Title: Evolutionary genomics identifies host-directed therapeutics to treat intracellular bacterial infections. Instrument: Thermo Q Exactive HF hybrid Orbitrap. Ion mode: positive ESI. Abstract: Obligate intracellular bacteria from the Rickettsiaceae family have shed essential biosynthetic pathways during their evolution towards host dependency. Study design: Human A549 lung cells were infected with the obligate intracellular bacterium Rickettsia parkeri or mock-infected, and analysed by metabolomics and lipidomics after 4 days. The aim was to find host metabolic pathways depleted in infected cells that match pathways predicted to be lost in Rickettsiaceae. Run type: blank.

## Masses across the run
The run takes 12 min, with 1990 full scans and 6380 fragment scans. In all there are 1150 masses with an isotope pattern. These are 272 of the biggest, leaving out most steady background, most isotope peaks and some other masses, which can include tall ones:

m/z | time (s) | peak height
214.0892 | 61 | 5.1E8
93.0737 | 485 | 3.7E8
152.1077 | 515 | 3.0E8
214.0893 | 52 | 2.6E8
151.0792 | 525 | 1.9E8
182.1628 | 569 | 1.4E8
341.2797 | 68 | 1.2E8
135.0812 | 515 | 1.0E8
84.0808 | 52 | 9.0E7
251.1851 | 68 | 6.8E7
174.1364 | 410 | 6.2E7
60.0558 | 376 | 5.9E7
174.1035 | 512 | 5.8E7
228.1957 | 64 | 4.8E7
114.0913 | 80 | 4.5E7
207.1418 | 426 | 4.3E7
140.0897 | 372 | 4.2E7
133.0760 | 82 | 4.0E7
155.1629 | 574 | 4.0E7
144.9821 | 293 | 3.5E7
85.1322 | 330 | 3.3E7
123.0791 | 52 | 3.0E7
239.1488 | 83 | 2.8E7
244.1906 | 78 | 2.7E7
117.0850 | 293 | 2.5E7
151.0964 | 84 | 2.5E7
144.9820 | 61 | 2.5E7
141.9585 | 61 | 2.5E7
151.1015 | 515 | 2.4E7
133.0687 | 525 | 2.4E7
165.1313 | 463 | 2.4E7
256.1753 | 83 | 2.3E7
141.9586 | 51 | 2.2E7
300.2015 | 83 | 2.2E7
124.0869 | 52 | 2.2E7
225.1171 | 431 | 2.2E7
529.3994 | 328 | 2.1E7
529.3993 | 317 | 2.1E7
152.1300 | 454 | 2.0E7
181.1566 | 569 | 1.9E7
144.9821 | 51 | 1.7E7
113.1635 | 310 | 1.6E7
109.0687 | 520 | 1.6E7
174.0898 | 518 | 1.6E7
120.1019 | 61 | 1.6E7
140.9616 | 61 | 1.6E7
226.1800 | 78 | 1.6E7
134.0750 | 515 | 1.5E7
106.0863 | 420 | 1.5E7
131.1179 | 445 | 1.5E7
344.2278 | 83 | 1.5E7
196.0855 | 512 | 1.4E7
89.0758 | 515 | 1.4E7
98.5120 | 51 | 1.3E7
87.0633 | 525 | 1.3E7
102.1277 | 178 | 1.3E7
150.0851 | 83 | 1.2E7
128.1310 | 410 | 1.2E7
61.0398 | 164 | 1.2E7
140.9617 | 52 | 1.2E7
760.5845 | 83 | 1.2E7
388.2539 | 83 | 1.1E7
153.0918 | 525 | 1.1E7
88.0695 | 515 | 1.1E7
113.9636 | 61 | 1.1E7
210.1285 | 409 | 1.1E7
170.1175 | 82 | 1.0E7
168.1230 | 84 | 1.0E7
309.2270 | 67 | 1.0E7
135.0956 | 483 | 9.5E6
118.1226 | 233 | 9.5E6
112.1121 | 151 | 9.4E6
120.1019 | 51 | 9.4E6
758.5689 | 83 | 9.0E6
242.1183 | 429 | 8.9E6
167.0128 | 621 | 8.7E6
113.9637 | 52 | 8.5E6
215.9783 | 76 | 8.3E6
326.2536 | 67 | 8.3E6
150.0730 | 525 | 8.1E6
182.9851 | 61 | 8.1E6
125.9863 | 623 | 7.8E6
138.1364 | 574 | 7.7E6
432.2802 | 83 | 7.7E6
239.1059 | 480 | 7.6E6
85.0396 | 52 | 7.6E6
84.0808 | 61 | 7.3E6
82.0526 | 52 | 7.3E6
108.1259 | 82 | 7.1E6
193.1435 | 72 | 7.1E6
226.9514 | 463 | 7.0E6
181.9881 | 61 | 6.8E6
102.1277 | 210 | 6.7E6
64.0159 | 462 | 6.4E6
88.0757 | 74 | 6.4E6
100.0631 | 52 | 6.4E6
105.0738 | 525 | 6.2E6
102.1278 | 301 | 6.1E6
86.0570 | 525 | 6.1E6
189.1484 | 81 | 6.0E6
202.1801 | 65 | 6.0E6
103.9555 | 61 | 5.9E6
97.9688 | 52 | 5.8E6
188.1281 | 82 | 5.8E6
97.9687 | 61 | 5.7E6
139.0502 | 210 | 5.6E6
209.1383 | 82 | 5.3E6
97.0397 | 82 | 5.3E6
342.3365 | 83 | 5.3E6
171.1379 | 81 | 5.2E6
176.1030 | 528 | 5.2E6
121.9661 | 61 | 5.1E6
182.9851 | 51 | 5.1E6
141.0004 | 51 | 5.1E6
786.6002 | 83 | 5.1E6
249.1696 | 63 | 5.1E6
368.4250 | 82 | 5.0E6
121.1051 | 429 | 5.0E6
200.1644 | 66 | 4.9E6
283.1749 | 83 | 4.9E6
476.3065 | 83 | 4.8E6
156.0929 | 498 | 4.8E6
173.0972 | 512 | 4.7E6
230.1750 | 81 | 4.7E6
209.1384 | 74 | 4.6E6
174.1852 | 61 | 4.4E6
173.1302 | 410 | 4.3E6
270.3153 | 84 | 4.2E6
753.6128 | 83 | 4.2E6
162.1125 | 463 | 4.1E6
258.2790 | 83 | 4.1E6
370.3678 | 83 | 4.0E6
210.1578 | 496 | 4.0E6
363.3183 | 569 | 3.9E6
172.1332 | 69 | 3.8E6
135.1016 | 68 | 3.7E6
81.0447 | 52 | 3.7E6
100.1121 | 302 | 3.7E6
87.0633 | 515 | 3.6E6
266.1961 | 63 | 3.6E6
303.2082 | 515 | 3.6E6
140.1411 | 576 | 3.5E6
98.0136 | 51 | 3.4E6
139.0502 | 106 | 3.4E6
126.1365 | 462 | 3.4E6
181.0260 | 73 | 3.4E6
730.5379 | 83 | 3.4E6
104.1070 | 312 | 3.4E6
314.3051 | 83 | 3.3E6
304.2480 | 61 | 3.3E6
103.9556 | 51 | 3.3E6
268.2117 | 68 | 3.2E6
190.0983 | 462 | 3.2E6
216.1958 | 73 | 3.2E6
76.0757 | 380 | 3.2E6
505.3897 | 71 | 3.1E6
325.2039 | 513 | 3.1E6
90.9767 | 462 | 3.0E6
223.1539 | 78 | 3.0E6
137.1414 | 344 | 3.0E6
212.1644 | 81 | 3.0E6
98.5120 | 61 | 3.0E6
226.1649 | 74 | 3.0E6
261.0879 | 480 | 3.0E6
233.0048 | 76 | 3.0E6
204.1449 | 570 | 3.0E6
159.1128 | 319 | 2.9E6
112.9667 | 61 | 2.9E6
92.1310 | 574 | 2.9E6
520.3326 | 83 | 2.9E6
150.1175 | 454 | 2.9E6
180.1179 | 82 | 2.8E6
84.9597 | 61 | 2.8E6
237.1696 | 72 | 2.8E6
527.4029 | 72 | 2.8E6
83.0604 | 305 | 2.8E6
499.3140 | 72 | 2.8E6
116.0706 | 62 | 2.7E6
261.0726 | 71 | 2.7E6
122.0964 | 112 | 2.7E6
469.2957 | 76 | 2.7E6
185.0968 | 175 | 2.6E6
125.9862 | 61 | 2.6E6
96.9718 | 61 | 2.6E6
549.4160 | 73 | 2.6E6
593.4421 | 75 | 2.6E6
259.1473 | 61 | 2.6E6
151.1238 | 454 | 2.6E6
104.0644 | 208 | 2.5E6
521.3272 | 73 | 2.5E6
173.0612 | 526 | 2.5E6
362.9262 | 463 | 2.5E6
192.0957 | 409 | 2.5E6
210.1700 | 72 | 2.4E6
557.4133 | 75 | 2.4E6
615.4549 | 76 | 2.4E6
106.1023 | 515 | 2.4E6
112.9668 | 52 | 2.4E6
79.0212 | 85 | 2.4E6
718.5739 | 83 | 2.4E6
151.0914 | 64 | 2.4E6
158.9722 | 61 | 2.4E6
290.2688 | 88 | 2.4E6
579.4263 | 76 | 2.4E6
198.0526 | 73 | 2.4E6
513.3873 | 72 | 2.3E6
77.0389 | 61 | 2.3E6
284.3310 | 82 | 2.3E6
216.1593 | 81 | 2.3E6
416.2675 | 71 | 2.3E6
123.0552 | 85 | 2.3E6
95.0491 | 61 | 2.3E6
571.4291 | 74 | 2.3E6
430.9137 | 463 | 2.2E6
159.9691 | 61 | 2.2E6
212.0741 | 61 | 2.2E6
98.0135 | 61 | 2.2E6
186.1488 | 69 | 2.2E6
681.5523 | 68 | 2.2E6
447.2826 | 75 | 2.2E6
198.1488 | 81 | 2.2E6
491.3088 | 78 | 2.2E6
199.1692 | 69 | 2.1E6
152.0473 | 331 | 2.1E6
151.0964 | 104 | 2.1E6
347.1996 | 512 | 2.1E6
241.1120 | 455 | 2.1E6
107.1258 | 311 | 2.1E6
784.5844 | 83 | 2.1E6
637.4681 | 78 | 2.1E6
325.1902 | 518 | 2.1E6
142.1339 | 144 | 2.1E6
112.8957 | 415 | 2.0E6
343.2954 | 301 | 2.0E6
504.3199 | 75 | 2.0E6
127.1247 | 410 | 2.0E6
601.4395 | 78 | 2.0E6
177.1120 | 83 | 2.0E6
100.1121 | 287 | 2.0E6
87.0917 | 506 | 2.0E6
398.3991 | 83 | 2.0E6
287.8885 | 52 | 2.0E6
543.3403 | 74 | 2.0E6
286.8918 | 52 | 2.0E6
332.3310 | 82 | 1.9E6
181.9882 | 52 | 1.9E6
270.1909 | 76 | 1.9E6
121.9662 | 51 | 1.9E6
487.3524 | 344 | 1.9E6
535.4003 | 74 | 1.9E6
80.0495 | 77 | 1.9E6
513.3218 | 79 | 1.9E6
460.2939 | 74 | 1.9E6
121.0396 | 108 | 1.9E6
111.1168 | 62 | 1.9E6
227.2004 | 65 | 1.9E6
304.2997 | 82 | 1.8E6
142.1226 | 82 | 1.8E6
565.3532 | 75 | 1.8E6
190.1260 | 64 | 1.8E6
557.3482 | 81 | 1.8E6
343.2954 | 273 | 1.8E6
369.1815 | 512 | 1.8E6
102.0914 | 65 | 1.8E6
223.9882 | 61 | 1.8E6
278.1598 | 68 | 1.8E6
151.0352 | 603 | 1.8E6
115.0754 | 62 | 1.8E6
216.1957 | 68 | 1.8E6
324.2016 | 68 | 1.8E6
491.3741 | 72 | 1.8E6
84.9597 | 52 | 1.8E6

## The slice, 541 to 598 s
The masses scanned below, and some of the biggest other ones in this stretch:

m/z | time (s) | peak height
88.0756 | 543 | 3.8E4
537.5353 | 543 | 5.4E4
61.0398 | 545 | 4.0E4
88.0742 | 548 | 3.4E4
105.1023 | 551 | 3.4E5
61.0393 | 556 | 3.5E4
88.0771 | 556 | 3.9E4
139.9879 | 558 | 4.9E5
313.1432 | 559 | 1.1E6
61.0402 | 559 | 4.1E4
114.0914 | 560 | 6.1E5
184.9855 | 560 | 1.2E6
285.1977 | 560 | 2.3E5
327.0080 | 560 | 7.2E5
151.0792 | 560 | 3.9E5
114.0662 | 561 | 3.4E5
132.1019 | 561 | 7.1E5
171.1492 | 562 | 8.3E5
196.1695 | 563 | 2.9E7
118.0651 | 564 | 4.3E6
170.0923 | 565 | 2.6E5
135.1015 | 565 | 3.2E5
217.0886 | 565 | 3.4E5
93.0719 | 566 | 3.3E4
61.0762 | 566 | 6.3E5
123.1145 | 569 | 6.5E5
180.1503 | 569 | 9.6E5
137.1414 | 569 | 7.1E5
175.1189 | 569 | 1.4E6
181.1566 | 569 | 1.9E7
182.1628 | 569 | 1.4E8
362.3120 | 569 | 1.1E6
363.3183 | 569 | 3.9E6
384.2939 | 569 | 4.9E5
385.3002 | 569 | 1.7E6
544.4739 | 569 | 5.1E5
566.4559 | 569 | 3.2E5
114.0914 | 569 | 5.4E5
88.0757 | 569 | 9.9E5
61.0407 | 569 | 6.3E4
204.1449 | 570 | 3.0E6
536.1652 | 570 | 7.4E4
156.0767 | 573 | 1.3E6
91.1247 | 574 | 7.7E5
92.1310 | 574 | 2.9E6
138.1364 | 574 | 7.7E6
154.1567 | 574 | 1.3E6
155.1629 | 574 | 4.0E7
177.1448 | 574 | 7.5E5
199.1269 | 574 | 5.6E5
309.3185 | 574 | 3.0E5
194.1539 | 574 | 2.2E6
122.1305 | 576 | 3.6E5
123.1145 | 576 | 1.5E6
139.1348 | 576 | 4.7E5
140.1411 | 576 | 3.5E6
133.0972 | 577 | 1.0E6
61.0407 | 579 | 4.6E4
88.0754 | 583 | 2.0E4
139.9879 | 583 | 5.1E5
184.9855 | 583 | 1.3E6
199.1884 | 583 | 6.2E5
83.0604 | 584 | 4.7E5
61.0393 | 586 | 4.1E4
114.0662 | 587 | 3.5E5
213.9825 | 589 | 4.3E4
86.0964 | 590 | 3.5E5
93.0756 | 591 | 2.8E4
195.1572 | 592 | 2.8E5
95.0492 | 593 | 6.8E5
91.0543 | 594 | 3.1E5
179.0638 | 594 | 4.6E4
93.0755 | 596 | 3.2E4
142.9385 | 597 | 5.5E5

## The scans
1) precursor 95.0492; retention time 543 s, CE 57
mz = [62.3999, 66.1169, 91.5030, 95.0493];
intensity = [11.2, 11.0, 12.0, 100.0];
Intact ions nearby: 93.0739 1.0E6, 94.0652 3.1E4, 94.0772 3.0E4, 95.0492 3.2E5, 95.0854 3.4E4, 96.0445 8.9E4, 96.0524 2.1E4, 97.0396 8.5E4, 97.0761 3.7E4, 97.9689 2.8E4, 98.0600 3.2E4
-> The ion is C6H7O+. This scan alone may not settle the call.

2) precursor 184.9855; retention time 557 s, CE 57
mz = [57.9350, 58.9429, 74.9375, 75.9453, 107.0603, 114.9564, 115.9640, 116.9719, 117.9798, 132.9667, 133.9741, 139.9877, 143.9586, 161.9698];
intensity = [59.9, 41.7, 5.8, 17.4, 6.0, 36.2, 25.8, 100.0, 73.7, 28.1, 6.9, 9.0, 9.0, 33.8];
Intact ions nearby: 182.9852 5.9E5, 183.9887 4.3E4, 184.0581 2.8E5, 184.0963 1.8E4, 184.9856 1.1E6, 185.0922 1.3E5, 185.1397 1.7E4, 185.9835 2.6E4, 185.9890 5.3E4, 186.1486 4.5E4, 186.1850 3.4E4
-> Reads as inorganic or metal-containing ion. Estimated probability 0.80.

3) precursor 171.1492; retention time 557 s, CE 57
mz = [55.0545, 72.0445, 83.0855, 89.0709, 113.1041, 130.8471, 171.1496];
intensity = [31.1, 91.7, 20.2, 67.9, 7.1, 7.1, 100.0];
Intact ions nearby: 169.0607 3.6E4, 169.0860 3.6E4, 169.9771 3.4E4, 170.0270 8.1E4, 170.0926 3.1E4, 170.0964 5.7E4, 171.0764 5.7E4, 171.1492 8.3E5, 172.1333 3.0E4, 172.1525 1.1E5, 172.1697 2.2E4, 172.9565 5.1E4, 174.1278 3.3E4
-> Ion C9H19N2O+, likely [M+H]+ of C9H18N2O; structure open. Estimated probability 0.89.
Candidates for C9H18N2O [M+H]+, with the chance of each: 3-Cyclohexyl-1,1-dimethylurea, CN(C)C(=O)NC1CCCCC1, p=0.28; not listed, p=0.72
Fragment ions: 55.0545: C4H7+; 72.0445: C3H6NO+ loss of C6H13N; 83.0855: C6H11+ loss of C3H8N2O; 89.0709: C3H9N2O+ loss of C6H10; 171.1496: C9H19N2O+ precursor

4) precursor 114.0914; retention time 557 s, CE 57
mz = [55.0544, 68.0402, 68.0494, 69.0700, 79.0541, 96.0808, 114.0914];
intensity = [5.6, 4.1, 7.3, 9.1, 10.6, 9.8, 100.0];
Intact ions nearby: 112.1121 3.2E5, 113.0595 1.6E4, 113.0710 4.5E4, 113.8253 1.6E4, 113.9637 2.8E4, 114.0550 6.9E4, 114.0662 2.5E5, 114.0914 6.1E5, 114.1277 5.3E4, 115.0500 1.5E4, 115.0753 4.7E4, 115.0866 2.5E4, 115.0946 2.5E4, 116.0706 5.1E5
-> [M+H]+ of C6H11NO, probably Caprolactam, OC1=NCCCCC1. Estimated probability 0.70.
Candidates for C6H11NO [M+H]+, with the chance of each: Caprolactam, OC1=NCCCCC1, p=0.70; Cyclohexanone oxime, ON=C1CCCCC1, p=0.07; not listed, p=0.23
Fragment ions: 55.0544: C4H7+ loss of C2H5NO; 68.0494: C4H6N+ loss of C2H6O; 69.0700: C5H9+ loss of CH3NO; 79.0541: C6H7+ loss of H2O + NH3; 96.0808: C6H10N+ loss of H2O; 114.0914: C6H12NO+ precursor

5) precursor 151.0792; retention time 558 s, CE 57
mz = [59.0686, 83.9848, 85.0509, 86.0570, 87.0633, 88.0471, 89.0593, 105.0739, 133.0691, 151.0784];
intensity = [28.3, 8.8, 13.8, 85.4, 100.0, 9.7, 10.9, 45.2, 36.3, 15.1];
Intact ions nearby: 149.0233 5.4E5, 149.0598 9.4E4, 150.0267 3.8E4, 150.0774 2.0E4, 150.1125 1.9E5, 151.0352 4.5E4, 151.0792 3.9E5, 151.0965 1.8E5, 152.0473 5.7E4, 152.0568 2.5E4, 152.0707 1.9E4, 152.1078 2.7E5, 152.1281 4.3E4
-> Mass differences fit H2O to 133.0691, CH2O2 to 105.0739, CH2O2 + H2O to 87.0633. Low-mass fragments fit 89.0593 C4H9O2+.

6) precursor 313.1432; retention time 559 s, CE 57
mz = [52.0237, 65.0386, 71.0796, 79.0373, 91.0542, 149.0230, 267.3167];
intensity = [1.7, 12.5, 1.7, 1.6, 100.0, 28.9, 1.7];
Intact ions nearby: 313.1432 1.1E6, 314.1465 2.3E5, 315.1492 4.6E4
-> Likely Benzyl butyl phthalate, CCCCOC(=O)c1ccccc1C(=O)OCc1ccccc1 or a close isomer (C19H20O4, [M+H]+). Estimated probability 0.85.
Fragment ions: 65.0386: C5H5+; 91.0542: C7H7+; 149.0230: C8H5O3+

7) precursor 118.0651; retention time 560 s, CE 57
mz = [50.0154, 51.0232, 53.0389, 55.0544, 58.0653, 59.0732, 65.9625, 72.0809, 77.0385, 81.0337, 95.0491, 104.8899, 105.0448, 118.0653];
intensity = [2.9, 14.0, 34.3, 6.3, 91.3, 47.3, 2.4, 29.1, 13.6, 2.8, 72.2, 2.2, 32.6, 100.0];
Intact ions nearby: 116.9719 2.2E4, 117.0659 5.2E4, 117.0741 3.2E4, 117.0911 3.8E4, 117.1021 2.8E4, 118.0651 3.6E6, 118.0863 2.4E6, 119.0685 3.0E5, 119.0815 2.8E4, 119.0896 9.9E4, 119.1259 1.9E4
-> The ion is C8H8N+.

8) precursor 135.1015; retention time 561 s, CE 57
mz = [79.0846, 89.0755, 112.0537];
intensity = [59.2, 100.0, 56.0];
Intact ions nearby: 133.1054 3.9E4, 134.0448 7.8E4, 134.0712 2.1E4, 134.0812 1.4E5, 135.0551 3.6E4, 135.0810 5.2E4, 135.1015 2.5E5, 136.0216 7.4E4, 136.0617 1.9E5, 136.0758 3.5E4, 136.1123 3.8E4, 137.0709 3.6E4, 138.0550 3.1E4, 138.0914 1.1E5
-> Tentative composition C6H15O3+. Much of the strong signal is not assigned to this ion.

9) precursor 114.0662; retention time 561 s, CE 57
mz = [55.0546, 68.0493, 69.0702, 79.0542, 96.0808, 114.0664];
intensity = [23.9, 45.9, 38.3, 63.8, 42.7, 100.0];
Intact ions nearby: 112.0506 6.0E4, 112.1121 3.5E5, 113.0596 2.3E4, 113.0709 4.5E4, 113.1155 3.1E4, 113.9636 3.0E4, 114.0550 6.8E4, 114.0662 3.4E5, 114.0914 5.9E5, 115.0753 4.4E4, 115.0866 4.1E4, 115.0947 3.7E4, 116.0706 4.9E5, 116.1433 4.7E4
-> The ion is C4H8N3O+. This scan alone may not settle the call. The spectrum may be mixed.

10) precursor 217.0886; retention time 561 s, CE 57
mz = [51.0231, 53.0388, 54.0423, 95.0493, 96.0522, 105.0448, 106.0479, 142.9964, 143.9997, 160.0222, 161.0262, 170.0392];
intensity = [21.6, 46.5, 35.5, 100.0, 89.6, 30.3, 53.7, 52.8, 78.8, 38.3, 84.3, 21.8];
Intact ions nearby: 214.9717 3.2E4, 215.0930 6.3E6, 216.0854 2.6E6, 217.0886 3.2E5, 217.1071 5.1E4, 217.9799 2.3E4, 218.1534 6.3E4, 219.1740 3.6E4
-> Reads as magnesium adduct ion (MgC4H16N3O4Na+). Estimated probability 0.55.

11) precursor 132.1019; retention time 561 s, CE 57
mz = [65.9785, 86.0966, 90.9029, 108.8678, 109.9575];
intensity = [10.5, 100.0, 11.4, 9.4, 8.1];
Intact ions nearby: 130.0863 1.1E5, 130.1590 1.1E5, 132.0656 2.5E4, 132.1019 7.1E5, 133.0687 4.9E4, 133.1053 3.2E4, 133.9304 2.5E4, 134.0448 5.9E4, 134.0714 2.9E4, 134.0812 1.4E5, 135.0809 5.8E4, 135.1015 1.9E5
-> Ion C6H14NO2+, likely [M+H]+ of C6H13NO2; structure open. Estimated probability 0.85.
Candidates for C6H13NO2 [M+H]+, with the chance of each: Isoleucine, CCC(C)C(N)C(=O)O, p=0.29; Leucine, CC(C)CC(N)C(=O)O, p=0.03; not listed, p=0.68
Fragment ions: 86.0966: C5H12N+ loss of CH2O2

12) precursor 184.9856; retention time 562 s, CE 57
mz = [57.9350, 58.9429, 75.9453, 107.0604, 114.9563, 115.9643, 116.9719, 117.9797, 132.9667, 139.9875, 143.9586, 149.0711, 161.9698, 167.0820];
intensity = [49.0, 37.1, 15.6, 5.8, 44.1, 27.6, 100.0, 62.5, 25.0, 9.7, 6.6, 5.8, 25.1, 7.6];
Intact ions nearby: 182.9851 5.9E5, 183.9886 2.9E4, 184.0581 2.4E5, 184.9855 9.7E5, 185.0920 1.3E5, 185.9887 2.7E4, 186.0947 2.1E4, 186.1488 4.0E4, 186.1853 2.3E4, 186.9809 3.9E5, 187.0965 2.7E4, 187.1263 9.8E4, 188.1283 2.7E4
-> Reads as inorganic or metal-containing ion. Estimated probability 0.80.

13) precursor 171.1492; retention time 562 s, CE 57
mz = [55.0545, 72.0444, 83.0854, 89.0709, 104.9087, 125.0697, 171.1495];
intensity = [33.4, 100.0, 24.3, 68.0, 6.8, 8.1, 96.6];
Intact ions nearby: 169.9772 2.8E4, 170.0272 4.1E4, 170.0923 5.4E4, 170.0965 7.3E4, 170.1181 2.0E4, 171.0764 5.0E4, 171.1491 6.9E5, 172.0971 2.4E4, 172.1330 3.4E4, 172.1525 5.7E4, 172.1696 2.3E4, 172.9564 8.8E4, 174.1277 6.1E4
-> Ion C9H19N2O+, likely [M+H]+ of C9H18N2O; structure open. Estimated probability 0.89.
Candidates for C9H18N2O [M+H]+, with the chance of each: 3-Cyclohexyl-1,1-dimethylurea, CN(C)C(=O)NC1CCCCC1, p=0.28; not listed, p=0.72
Fragment ions: 55.0545: C4H7+; 72.0444: C3H6NO+ loss of C6H13N; 83.0854: C6H11+ loss of C3H8N2O; 89.0709: C3H9N2O+ loss of C6H10; 171.1495: C9H19N2O+ precursor

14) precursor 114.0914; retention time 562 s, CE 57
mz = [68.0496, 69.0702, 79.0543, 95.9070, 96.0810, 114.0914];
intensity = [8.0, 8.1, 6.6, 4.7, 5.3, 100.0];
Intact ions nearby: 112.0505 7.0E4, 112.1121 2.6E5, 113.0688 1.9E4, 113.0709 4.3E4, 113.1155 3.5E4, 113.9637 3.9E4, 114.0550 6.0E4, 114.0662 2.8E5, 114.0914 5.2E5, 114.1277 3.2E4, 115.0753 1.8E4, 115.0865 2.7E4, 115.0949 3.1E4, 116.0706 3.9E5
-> The ion is C6H12NO+. Estimated probability 1.00.
Fragment ions: 68.0496: C4H6N+ loss of C2H6O; 69.0702: C5H9+ loss of CH3NO; 79.0543: C6H7+ loss of H2O + NH3; 96.0810: C6H10N+ loss of H2O; 114.0914: C6H12NO+ precursor

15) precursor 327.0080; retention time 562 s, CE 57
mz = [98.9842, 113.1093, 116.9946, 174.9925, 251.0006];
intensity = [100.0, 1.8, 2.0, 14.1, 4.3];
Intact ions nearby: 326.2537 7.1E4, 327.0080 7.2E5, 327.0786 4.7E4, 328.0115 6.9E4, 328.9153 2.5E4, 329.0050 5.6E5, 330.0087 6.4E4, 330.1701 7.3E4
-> Tentative composition C9H19Cl3O4P+. Estimated probability 0.88.

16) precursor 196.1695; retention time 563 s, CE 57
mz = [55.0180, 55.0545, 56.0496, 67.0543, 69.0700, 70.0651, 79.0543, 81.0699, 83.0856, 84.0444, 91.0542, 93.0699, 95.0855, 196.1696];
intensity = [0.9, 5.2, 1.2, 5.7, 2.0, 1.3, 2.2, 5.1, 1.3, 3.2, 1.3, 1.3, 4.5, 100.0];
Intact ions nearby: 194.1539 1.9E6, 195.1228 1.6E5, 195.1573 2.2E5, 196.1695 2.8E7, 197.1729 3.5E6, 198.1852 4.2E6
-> Ion C12H22NO+, likely [M+H]+ of C12H21NO; structure open. Estimated probability 0.75.
Candidates for C12H21NO [M+H]+, with the chance of each: 5-[(E)-oct-1-enyl]pyrrolidin-2-one, CCCCCCC=CC1CCC(=O)N1, p=0.17; not listed, p=0.83
Fragment ions: 55.0180: C3H3O+; 55.0545: C4H7+; 56.0496: C3H6N+; 67.0543: C5H7+; 69.0700: C5H9+; 70.0651: C4H8N+; 79.0543: C6H7+; 81.0699: C6H9+; 83.0856: C6H11+; 84.0444: C4H6NO+; 91.0542: C7H7+; 93.0699: C7H9+; 95.0855: C7H11+; 196.1696: C12H22NO+ precursor

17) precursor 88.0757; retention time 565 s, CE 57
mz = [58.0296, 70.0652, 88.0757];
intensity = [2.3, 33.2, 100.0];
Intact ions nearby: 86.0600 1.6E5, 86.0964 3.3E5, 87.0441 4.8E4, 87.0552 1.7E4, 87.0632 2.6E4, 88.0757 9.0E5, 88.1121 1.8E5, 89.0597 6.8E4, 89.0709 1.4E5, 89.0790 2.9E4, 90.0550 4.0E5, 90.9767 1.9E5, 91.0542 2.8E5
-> The ion is C4H10NO+. Estimated probability 1.00.
Candidates for C4H9NO [M+H]+, with the chance of each: 2-(1-Aziridinyl)ethanol, OCCN1CC1, p=0.06; 2-aminobut-3-en-2-ol, C=CC(C)(N)O, p=0.04; (1-methylaziridin-2-yl)methanol, CN1CC1CO, p=0.04; not listed, p=0.86
Fragment ions: 58.0296: C2H4NO+ loss of C2H6; 70.0652: C4H8N+ loss of H2O; 88.0757: C4H10NO+ precursor

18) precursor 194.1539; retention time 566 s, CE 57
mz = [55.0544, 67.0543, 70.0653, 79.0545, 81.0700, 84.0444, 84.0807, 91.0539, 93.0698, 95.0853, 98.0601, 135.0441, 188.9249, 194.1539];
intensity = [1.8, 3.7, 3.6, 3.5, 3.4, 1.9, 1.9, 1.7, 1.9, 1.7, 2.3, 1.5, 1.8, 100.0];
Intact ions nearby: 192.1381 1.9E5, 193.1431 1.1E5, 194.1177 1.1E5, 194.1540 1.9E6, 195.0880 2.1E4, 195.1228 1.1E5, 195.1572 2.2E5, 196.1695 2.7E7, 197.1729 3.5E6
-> Ion C12H20NO+, likely [M+H]+ of C12H19NO; structure open. Estimated probability 0.85.
Candidates for C12H19NO [M+H]+, with the chance of each: 1-azatricyclo[7.3.1.05,13]tridecan-2-one, O=C1CCC2CCCC3CCCN1C32, p=0.15; 4-methyl-9-azatricyclo[7.3.0.03,5]dodecan-8-one, CC1C2CCC(=O)N3CCCC3CC12, p=0.06; C=CCC1CCCC(=O)N2CCCC12, p=0.05; not listed, p=0.74
Fragment ions: 55.0544: C4H7+; 67.0543: C5H7+; 70.0653: C4H8N+; 79.0545: C6H7+; 81.0700: C6H9+; 84.0444: C4H6NO+; 84.0807: C5H10N+; 91.0539: C7H7+; 93.0698: C7H9+; 95.0853: C7H11+ loss of C5H9NO; 98.0601: C5H8NO+ loss of C7H12; 194.1539: C12H20NO+ precursor

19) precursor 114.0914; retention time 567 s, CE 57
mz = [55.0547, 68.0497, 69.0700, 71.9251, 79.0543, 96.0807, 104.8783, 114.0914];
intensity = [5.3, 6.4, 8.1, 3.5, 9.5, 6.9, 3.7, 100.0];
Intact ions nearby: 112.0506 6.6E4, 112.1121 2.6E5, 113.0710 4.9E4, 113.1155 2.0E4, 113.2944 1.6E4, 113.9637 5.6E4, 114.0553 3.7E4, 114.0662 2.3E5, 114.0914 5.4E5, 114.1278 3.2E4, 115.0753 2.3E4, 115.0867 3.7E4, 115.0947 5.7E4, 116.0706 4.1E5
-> The ion is C6H12NO+. Estimated probability 1.00.
Fragment ions: 55.0547: C4H7+ loss of C2H5NO; 68.0497: C4H6N+ loss of C2H6O; 69.0700: C5H9+ loss of CH3NO; 79.0543: C6H7+ loss of H2O + NH3; 96.0807: C6H10N+ loss of H2O; 114.0914: C6H12NO+ precursor

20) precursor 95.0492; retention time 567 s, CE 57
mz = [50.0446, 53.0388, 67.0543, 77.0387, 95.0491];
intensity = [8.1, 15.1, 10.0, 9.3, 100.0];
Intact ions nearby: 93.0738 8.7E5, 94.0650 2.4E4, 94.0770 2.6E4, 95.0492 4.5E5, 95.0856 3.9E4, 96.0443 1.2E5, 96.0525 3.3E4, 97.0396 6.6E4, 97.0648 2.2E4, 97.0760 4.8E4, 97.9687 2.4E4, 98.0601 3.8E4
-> The ion is C6H7O+. Possibly formed in the source. Estimated probability 0.99.
Fragment ions: 53.0388: C4H5+ loss of C2H2O; 67.0543: C5H7+ loss of CO; 77.0387: C6H5+ loss of H2O; 95.0491: C6H7O+ precursor

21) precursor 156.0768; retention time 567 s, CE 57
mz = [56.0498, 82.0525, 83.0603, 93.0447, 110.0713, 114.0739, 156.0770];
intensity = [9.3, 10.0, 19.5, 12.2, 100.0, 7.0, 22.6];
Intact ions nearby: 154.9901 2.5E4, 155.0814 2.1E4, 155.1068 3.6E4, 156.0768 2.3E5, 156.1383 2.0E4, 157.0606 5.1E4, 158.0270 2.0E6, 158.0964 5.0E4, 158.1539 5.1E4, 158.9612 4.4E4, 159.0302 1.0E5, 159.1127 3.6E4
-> C6H9N3O2, seen as [M+H]+. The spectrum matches histidine, NC(Cc1c[nH]cn1)C(=O)O (MSI level 2).
Fragment ions: 56.0498: C3H6N+; 83.0603: C4H7N2+ loss of C2H3NO2; 93.0447: C5H5N2+ loss of CH5NO2; 110.0713: C5H8N3+ histidine immonium; 156.0770: C6H10N3O2+ precursor

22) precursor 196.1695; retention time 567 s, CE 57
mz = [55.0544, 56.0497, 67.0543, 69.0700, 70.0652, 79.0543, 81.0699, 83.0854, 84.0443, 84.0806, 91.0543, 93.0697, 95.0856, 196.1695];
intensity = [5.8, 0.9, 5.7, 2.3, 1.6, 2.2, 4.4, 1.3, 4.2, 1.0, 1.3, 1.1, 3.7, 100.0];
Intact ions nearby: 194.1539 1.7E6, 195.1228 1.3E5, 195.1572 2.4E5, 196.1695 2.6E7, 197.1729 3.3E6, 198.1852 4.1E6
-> Ion C12H22NO+, likely [M+H]+ of C12H21NO; structure open. Estimated probability 0.75.
Candidates for C12H21NO [M+H]+, with the chance of each: 5-[(E)-oct-1-enyl]pyrrolidin-2-one, CCCCCCC=CC1CCC(=O)N1, p=0.17; not listed, p=0.83
Fragment ions: 55.0544: C4H7+; 56.0497: C3H6N+; 67.0543: C5H7+; 69.0700: C5H9+; 70.0652: C4H8N+; 79.0543: C6H7+; 81.0699: C6H9+; 83.0854: C6H11+; 84.0443: C4H6NO+; 84.0806: C5H10N+; 91.0543: C7H7+; 93.0697: C7H9+; 95.0856: C7H11+; 196.1695: C12H22NO+ precursor

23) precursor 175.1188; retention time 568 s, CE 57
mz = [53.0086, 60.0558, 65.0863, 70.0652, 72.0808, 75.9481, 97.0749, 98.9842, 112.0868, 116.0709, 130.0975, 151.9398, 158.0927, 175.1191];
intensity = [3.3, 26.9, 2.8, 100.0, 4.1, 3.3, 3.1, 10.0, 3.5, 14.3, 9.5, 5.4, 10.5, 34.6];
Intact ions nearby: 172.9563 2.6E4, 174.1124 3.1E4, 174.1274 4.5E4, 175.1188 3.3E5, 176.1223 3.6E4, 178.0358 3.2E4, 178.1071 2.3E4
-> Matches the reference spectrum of Arginine. Formula C6H14N4O2, ion [M+H]+, structure N=C(N)NCCCC(N)C(=O)O.
Fragment ions: 70.0652: C4H8N+; 72.0808: C4H10N+; 112.0868: C5H10N3+ loss of CH5NO2; 116.0709: C5H10NO2+ loss of CH5N3; 130.0975: C5H12N3O+ loss of CH3NO; 158.0927: C6H12N3O2+ loss of NH3; 175.1191: C6H15N4O2+ precursor

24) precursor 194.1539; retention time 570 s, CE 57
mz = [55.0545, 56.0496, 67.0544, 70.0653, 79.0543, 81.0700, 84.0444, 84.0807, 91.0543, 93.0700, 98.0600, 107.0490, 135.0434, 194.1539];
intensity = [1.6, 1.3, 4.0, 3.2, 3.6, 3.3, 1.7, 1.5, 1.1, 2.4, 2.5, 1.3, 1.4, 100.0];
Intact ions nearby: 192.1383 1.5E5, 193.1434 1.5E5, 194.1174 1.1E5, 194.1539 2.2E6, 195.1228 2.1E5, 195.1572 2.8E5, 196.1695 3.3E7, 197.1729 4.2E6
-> Ion C12H20NO+, likely [M+H]+ of C12H19NO; structure open. Estimated probability 0.86.
Candidates for C12H19NO [M+H]+, with the chance of each: 1-azatricyclo[7.3.1.05,13]tridecan-2-one, O=C1CCC2CCCC3CCCN1C32, p=0.15; 4-methyl-9-azatricyclo[7.3.0.03,5]dodecan-8-one, CC1C2CCC(=O)N3CCCC3CC12, p=0.06; C=CCC1CCCC(=O)N2CCCC12, p=0.05; not listed, p=0.74
Fragment ions: 55.0545: C4H7+; 56.0496: C3H6N+; 67.0544: C5H7+; 70.0653: C4H8N+; 79.0543: C6H7+; 81.0700: C6H9+; 84.0444: C4H6NO+; 84.0807: C5H10N+; 91.0543: C7H7+; 93.0700: C7H9+; 98.0600: C5H8NO+ loss of C7H12; 107.0490: C7H7O+ loss of C5H13N; 194.1539: C12H20NO+ precursor

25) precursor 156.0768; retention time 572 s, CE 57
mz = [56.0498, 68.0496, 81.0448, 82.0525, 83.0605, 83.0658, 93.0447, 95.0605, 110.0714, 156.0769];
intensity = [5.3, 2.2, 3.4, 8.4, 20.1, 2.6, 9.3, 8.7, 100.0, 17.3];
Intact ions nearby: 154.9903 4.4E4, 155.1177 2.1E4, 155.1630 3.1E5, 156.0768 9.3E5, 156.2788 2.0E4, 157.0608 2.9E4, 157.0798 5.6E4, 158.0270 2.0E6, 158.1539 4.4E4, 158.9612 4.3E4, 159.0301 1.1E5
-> Neutral formula C6H9N3O2 ([M+H]+); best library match histidine, SMILES NC(Cc1c[nH]cn1)C(=O)O.
Fragment ions: 56.0498: C3H6N+; 68.0496: C4H6N+ loss of C2H4N2O2; 81.0448: C4H5N2+ loss of C2H5NO2; 83.0605: C4H7N2+ loss of C2H3NO2; 93.0447: C5H5N2+ loss of CH5NO2; 95.0605: C5H7N2+ loss of CH3NO2; 110.0714: C5H8N3+ histidine immonium; 156.0769: C6H10N3O2+ precursor

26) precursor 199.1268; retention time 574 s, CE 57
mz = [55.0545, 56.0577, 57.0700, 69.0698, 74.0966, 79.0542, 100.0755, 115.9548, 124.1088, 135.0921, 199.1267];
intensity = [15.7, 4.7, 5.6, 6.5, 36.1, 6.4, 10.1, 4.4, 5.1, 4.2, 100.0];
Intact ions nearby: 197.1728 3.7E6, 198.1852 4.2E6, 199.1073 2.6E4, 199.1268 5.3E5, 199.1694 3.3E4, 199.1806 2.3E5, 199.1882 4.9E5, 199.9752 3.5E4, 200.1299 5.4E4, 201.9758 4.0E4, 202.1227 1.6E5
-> Low-mass fragments fit 79.0542 C6H7+, 74.0966 C4H12N+, 69.0698 C5H9+, 57.0700 C4H9+, 55.0545 C4H7+. The spectrum may be mixed.

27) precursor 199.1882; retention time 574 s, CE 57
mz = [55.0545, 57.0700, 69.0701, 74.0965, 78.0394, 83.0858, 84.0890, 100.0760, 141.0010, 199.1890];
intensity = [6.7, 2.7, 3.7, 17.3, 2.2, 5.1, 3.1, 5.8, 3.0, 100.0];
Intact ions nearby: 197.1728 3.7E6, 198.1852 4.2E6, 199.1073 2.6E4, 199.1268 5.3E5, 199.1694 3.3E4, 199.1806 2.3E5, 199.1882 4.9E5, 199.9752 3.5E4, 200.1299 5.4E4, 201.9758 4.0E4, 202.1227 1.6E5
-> Low-mass fragments fit 74.0965 C4H12N+. The spectrum may be mixed.

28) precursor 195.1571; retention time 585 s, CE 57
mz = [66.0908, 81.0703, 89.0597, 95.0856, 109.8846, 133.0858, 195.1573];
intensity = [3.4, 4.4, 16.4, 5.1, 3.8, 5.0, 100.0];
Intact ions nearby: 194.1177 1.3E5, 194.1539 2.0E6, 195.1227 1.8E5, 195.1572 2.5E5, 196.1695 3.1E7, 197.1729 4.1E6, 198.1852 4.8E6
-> The ion is C12H20NO+. What was isolated is the M+1 isotope of that ion.

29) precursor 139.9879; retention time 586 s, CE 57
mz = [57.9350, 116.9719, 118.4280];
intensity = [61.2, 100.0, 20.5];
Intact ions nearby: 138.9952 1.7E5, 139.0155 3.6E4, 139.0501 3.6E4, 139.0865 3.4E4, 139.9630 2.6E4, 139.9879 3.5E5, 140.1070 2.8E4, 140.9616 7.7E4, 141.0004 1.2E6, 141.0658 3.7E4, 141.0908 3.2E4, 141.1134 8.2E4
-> Reads as inorganic or metal-containing ion. This scan alone may not settle the call. Estimated probability 0.78.

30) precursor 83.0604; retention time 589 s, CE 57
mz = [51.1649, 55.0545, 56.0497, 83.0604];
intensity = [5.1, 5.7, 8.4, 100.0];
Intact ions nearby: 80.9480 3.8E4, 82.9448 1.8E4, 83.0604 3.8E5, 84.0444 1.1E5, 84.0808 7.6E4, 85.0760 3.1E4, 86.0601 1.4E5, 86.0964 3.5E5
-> Ion C4H7N2+, likely [M+H]+ of C4H6N2; structure open.

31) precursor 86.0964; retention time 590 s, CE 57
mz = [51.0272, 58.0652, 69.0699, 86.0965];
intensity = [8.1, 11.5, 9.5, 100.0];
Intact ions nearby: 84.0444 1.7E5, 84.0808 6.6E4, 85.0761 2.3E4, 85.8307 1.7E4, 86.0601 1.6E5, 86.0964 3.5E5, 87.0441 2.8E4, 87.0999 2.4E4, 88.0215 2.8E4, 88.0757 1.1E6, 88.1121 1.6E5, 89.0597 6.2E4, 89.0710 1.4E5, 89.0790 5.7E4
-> Ion C5H12N+, likely [M+H]+ of C5H11N; structure open. Estimated probability 0.80.
Candidates for C5H11N [M+H]+, with the chance of each: 2-ethyl-3-methylaziridine, CCC1NC1C, p=0.15; Piperidine, C1CCNCC1, p=0.10; pent-2-en-2-amine, CCC=C(C)N, p=0.04; not listed, p=0.71
Fragment ions: 58.0652: C3H8N+ loss of C2H4; 69.0699: C5H9+ loss of NH3; 86.0965: C5H12N+ precursor

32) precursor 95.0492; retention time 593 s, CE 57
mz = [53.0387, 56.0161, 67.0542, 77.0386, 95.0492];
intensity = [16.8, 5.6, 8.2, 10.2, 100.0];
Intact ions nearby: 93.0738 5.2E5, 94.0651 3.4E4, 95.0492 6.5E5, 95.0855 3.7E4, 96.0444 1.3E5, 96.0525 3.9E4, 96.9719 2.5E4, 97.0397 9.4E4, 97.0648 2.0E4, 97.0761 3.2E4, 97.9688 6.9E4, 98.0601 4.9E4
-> Ion C6H7O+, likely [M+H]+ of C6H6O; structure open. Estimated probability 0.87.
Candidates for C6H6O [M+H]+, with the chance of each: Phenol, Oc1ccccc1, p=0.42; not listed, p=0.58
Fragment ions: 53.0387: C4H5+ loss of C2H2O; 67.0542: C5H7+ loss of CO; 77.0386: C6H5+ loss of H2O; 95.0492: C6H7O+ precursor

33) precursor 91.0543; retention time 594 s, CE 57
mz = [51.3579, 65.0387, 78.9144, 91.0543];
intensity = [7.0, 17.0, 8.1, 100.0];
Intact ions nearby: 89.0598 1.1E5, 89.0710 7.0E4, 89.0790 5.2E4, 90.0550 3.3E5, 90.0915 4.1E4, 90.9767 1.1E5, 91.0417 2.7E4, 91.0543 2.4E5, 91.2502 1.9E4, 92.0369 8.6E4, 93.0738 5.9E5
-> The ion is C7H7+. Possibly formed in the source. Estimated probability 0.96.
Fragment ions: 65.0387: C5H5+ loss of C2H2; 91.0543: C7H7+ precursor

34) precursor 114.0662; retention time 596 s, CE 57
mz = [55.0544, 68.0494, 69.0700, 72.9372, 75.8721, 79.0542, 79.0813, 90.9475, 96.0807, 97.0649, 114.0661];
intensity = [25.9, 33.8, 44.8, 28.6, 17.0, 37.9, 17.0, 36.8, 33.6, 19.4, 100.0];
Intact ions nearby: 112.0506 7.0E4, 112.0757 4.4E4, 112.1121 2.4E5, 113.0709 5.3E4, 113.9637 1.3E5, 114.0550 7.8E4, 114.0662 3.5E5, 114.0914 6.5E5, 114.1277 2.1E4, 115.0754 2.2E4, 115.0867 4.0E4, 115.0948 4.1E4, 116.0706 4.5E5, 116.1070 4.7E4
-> The ion is C4H8N3O+. This scan alone may not settle the call. The spectrum may be mixed.

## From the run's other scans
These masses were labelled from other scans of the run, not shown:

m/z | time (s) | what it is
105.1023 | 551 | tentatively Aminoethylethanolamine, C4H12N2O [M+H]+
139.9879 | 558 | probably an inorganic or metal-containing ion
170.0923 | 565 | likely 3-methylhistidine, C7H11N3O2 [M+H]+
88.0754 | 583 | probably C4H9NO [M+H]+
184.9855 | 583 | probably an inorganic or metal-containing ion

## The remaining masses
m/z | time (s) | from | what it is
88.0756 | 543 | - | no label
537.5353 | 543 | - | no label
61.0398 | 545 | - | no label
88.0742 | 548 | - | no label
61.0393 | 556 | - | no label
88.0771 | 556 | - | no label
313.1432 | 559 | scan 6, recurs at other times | likely Benzyl butyl phthalate or an isomer, C19H20O4 [M+H]+, usually a lab contaminant (perhaps background, or a peak's tail)
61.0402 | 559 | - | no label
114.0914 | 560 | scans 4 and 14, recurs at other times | likely Caprolactam, C6H11NO [M+H]+, usually a lab contaminant (perhaps background, or a peak's tail)
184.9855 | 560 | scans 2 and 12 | probably an inorganic or metal-containing ion
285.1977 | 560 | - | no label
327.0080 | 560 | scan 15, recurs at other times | tentatively C9H19Cl3O4P+ (perhaps background, or a peak's tail)
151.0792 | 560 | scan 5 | no label
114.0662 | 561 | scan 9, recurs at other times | probably C4H8N3O+ (the spectrum may be mixed) (perhaps background, or a peak's tail)
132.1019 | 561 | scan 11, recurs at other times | probably C6H13NO2 [M+H]+ (perhaps background, or a peak's tail)
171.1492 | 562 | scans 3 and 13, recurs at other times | probably C9H18N2O [M+H]+ (perhaps background, or a peak's tail)
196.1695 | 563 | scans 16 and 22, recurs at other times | probably C12H21NO [M+H]+ (perhaps background, or a peak's tail)
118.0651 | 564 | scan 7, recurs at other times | probably C8H8N+ (perhaps background, or a peak's tail)
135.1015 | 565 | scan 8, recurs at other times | tentatively C6H15O3+ (the spectrum may be mixed) (perhaps background, or a peak's tail)
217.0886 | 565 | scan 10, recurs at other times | probably a magnesium adduct ion (perhaps background, or a peak's tail)
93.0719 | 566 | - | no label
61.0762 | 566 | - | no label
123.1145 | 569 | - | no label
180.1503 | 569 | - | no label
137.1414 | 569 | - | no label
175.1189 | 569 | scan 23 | putatively Arginine, C6H14N4O2 [M+H]+
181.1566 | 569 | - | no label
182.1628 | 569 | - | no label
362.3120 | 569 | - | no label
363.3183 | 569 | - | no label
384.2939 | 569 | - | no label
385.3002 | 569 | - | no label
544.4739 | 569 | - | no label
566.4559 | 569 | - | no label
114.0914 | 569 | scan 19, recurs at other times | C6H12NO+ (perhaps background, or a peak's tail)
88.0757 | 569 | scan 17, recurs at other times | C4H10NO+ (perhaps background, or a peak's tail)
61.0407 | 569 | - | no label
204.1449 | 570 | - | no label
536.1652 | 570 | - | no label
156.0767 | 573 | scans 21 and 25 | putatively histidine, C6H9N3O2 [M+H]+
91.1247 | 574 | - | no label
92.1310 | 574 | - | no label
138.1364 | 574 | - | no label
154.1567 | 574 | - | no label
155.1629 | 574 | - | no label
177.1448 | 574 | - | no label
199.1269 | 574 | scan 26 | no label
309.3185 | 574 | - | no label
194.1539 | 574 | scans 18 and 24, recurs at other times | probably C12H19NO [M+H]+ (perhaps background, or a peak's tail)
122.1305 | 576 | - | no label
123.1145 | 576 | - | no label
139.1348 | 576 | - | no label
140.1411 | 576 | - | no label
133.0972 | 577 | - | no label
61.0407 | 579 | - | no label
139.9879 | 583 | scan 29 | probably an inorganic or metal-containing ion
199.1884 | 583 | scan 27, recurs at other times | no label (perhaps background, or a peak's tail)
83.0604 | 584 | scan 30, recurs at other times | probably C4H6N2 [M+H]+ (perhaps background, or a peak's tail)
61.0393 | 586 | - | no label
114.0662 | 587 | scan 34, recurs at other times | probably C4H8N3O+ (the spectrum may be mixed) (perhaps background, or a peak's tail)
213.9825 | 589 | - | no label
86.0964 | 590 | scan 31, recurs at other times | probably C5H11N [M+H]+ (perhaps background, or a peak's tail)
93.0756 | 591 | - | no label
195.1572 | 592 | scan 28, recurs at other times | perhaps an isotope peak of C12H20NO+ (perhaps background, or a peak's tail)
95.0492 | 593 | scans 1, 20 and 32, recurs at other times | probably C6H6O [M+H]+ (perhaps background, or a peak's tail)
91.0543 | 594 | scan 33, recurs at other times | probably C7H7+ (perhaps background, or a peak's tail)
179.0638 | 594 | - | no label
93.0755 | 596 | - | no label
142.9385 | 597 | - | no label